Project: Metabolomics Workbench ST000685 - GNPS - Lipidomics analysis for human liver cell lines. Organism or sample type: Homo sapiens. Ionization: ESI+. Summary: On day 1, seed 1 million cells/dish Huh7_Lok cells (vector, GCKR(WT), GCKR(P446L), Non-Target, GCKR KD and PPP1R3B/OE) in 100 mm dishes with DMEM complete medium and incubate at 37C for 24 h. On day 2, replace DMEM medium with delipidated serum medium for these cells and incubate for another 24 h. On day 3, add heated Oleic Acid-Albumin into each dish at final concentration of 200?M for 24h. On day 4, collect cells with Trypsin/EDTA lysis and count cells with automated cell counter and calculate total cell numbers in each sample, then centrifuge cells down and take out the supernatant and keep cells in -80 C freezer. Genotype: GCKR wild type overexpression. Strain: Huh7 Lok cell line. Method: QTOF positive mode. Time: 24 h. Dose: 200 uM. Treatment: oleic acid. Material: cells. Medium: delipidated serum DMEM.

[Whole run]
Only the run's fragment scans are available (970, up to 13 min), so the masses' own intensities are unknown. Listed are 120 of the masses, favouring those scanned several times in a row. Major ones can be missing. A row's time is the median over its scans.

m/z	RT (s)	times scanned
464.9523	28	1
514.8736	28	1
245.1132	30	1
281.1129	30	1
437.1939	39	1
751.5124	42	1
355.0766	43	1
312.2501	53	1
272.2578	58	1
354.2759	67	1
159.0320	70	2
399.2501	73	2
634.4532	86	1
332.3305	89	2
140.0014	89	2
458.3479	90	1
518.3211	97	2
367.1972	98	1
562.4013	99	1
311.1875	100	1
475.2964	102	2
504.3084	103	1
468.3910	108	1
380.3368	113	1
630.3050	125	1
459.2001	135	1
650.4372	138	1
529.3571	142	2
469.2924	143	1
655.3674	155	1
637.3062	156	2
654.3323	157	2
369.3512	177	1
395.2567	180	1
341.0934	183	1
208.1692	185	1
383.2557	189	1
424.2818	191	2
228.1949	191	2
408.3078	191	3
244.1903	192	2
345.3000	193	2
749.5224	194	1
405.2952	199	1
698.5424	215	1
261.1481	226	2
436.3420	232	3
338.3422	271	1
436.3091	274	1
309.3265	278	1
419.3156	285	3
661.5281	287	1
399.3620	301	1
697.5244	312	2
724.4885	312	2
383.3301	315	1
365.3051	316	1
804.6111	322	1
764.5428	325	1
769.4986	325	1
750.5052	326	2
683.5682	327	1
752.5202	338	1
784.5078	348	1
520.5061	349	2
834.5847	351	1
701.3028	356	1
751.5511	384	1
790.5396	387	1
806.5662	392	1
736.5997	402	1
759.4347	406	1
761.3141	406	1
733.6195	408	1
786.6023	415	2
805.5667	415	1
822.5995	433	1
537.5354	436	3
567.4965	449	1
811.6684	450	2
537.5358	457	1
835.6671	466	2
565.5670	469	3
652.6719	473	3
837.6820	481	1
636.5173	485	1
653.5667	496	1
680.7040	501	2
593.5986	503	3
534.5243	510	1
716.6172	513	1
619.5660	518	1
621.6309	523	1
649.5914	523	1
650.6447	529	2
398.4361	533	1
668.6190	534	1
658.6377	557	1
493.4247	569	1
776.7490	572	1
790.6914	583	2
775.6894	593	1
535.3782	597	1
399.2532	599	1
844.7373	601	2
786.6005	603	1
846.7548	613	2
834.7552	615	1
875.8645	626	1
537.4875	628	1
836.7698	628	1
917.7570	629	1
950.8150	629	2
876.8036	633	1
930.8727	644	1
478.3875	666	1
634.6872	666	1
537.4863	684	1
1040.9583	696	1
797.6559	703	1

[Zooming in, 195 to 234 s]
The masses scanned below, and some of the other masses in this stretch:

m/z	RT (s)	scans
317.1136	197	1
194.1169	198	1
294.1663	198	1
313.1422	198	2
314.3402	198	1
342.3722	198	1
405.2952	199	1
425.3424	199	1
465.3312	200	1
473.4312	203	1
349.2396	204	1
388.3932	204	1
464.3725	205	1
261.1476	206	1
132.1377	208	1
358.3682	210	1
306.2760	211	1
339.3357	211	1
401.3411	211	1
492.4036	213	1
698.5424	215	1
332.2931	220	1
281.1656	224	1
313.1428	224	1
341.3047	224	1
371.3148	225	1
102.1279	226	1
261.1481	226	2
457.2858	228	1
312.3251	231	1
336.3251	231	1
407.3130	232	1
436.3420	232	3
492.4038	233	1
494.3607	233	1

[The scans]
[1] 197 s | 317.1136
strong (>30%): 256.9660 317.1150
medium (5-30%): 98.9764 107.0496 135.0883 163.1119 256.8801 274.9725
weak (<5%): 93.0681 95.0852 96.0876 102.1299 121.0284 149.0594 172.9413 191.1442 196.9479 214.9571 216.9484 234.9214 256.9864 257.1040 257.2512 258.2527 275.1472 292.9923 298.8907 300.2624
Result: Small ions: 163.1119 C11H15O+, 107.0496 C7H7O+. No confident formula. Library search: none.

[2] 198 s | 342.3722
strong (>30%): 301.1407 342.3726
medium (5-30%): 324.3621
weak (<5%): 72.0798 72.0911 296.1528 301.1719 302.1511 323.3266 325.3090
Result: Best ion formula, uncertain: C22H48NO+.

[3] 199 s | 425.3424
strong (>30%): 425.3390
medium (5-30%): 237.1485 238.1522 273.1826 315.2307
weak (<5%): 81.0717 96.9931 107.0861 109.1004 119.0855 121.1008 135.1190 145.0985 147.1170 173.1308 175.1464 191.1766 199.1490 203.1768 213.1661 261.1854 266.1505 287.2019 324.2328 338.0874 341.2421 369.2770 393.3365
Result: Best ion formula, uncertain: C29H45O2+. This scan alone may not settle the call.

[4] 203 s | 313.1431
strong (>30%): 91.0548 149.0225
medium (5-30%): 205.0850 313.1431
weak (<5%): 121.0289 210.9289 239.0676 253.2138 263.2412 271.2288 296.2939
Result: [M+H]+ of C19H20O4; a weak lead is Benzyl butyl phthalate, CCCCOC(=O)c1ccccc1C(=O)OCc1ccccc1 or something close to it. Class: Benzene and substituted derivatives.
Peaks:
m/z 313.1431 precursor
m/z 205.0850 C12H13O3+ (loss of C7H8O)
m/z 149.0225 C8H5O3+ (loss of C11H16O)
m/z 91.0548 C7H7+

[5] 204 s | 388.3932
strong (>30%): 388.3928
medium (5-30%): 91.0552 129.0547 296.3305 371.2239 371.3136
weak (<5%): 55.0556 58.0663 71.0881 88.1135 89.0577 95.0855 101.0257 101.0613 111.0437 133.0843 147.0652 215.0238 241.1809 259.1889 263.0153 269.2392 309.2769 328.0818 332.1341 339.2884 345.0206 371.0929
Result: Composition C27H50N+; not identified further.

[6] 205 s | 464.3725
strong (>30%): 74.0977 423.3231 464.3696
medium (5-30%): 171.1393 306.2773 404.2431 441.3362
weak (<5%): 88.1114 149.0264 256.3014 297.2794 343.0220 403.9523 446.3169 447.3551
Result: Best ion formula, uncertain: C28H50NO4+. This scan alone may not settle the call.

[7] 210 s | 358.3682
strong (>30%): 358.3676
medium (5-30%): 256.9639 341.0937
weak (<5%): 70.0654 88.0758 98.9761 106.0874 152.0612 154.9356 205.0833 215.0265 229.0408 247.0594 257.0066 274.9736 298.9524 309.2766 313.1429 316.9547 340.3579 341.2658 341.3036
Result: Best ion formula, uncertain: C22H48NO2+.

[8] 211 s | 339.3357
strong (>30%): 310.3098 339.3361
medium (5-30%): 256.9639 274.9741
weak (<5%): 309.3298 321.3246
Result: Candidate ion formulas, none certain: C21H43N2O+ 0.84. Top candidate: [M+H]+ of C21H42N2O. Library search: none.

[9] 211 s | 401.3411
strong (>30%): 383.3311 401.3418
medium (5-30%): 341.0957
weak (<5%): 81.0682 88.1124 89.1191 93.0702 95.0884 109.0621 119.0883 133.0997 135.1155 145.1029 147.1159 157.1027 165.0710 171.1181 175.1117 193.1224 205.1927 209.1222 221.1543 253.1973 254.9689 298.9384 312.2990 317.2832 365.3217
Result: C27H45O2+; most likely C27H44O2 as [M+H]+. No structure assigned. Class: Steroids and steroid derivatives.
Peaks:
m/z 401.3418 precursor
m/z 383.3311 C27H43O+ (loss of H2O)
m/z 365.3217 C27H41+ (loss of 2 H2O)
m/z 317.2832 C22H37O+ (loss of C5H8O)
m/z 221.1543 C14H21O2+ (loss of C13H24)
m/z 175.1117 C12H15O+
m/z 93.0702 C7H9+
Ranked candidates for C27H44O2 [M+H]+:
alfacalcidol, C=C1C(=CC=C2CCCC3(C)C2CCC3C(C)CCCC(C)C)CC(O)CC1O 0.27
7-Dehydrocholesterol 5,6-oxide, CC(C)CCCC(C)C1CCC2C3=CC4OC45CC(O)CCC5(C)C3CCC21C 0.06
CC(C)CCCC(C)C1CCC2C3CC4=C5CC(O)CC(O4)C5(C)C3CCC12C 0.06
CC(C)CCCC(C)C1CCC2C3CC=C4C5OC(CC5O)C4(C)C3CCC12C 0.06
CC(C)CCCC(C)C1CCC2C3CC4=C5C(O4)C(O)CCC5(C)C3CCC12C 0.05
something else 0.50

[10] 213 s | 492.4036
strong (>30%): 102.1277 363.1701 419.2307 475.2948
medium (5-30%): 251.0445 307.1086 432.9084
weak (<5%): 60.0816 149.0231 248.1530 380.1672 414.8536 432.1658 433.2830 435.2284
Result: Best ion formula, uncertain: C30H54NO4+. The call may need more than this one scan.

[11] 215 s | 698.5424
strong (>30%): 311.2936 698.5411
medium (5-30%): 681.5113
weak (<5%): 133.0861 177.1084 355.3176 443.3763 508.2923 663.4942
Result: C36H76NO11+; most likely C36H72O11 as [M+NH4]+. No structure assigned. Class: Fatty Acyls.
Peaks:
m/z 698.5411 precursor
m/z 681.5113 C36H73O11+ (loss of NH3)
m/z 311.2936 C20H39O2+
Ranked candidates for C36H72O11 [M+NH4]+:
CCCCCCCCCCCCCCCCCC(=O)OCCOCCOCCOCCOCCOCCOCCOCCOCCO 0.49
something else 0.51

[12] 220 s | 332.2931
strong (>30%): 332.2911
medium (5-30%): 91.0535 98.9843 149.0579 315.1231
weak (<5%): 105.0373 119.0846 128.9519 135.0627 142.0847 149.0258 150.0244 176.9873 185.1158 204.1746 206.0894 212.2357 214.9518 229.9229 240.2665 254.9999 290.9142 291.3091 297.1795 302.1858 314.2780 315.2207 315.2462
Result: Best ion formula, uncertain: C20H39NNaO+. This ion alone may not settle the call.

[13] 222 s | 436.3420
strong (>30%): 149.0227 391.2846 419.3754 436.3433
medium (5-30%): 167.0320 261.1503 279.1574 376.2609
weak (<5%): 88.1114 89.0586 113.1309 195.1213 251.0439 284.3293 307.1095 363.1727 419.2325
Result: C26H46NO4+; most likely C26H42O4 as [M+NH4]+. No structure assigned. Class: Benzene and substituted derivatives.
Peaks:
m/z 436.3433 precursor
m/z 391.2846 C24H39O4+ (loss of C2H7N)
m/z 376.2609 C23H36O4+•
m/z 279.1574 C16H23O4+ (loss of C10H23N)
m/z 149.0227 C8H5O3+

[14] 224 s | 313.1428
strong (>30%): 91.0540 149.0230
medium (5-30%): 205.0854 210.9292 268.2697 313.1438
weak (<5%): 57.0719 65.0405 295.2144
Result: [M+H]+ of C19H20O4; a weak lead is Benzyl butyl phthalate, CCCCOC(=O)c1ccccc1C(=O)OCc1ccccc1 or something close to it. Class: Benzene and substituted derivatives.
Peaks:
m/z 313.1438 precursor
m/z 205.0854 C12H13O3+ (loss of C7H8O)
m/z 149.0230 C8H5O3+ (loss of C11H16O)
m/z 91.0540 C7H7+

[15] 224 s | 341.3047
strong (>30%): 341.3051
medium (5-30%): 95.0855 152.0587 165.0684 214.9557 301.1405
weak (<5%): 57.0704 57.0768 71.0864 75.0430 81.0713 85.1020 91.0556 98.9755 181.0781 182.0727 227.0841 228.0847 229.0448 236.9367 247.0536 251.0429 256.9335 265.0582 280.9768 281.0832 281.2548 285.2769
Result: Best ion formula, uncertain: C21H41O3+.

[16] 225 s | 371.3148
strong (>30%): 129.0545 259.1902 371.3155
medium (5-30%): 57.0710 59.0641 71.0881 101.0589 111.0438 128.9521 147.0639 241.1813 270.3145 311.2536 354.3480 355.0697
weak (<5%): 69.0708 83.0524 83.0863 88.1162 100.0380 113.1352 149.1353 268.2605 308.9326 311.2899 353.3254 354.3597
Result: [M+H]+ of C22H42O4; best candidate, uncertain: Di(2-ethylhexyl) adipate, CCCCC(CC)COC(=O)CCCCC(=O)OCC(CC)CCCC. This scan alone may not settle the call.
Peaks:
m/z 371.3155 precursor
m/z 259.1902 C14H27O4+ (loss of C8H16)
m/z 129.0545 C6H9O3+
m/z 111.0438 C6H7O2+
m/z 101.0589 C5H9O2+
Ranked candidates for C22H42O4 [M+H]+:
Di(2-ethylhexyl) adipate, CCCCC(CC)COC(=O)CCCCC(=O)OCC(CC)CCCC 0.63
Dioctyl adipate, CCCCCCCCOC(=O)CCCCC(=O)OCCCCCCCC 0.08
something else 0.29

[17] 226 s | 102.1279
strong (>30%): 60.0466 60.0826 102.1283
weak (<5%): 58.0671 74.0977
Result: Best ion formula, uncertain: C6H16N+.

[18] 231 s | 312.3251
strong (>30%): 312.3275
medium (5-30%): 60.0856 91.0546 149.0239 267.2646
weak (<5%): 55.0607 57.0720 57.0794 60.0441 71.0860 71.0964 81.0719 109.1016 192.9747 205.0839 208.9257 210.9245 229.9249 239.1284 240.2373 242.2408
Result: Best ion formula, uncertain: C20H42NO+. This scan alone may not settle the call.

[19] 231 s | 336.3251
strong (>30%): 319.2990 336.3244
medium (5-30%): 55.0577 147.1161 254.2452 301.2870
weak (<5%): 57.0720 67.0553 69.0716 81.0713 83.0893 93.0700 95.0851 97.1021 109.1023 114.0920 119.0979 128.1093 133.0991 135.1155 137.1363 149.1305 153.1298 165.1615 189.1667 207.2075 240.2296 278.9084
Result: Composition C22H42NO+; not identified further.
Peaks:
m/z 336.3244 precursor
m/z 319.2990 C22H39O+ (loss of NH3)
m/z 301.2870 C22H37+ (loss of H2O + NH3)
m/z 147.1161 C11H15+
m/z 114.0920 C6H12NO+
m/z 95.0851 C7H11+
m/z 93.0700 C7H9+

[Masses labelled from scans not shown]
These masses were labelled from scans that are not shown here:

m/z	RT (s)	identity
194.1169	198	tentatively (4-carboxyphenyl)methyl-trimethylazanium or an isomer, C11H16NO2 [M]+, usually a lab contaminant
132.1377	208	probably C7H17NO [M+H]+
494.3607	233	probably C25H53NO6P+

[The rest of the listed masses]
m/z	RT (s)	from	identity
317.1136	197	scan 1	no label
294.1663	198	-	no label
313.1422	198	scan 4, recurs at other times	tentatively Benzyl butyl phthalate or an isomer, C19H20O4 [M+H]+, usually a lab contaminant (perhaps background, or a peak's tail)
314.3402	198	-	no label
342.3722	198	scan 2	tentatively C22H48NO+
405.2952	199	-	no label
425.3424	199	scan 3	tentatively C29H45O2+
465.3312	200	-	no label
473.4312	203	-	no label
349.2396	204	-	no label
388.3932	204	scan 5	probably C27H50N+
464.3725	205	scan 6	tentatively C28H50NO4+
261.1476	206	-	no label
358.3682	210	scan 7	tentatively C22H48NO2+
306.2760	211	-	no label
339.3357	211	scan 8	no label
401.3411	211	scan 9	probably C27H44O2 [M+H]+
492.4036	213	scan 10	tentatively C30H54NO4+
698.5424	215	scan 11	probably C36H72O11 [M+NH4]+
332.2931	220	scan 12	tentatively C20H39NNaO+
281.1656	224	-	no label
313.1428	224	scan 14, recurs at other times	tentatively Benzyl butyl phthalate or an isomer, C19H20O4 [M+H]+, usually a lab contaminant (perhaps background, or a peak's tail)
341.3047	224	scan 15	tentatively C21H41O3+
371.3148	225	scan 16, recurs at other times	tentatively Di(2-ethylhexyl) adipate, C22H42O4 [M+H]+, usually a lab contaminant (perhaps background, or a peak's tail)
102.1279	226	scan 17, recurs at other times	tentatively C6H16N+ (perhaps background, or a peak's tail)
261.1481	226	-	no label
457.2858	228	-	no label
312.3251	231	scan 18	tentatively C20H42NO+
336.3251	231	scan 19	C22H42NO+
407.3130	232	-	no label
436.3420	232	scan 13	probably C26H42O4 [M+NH4]+
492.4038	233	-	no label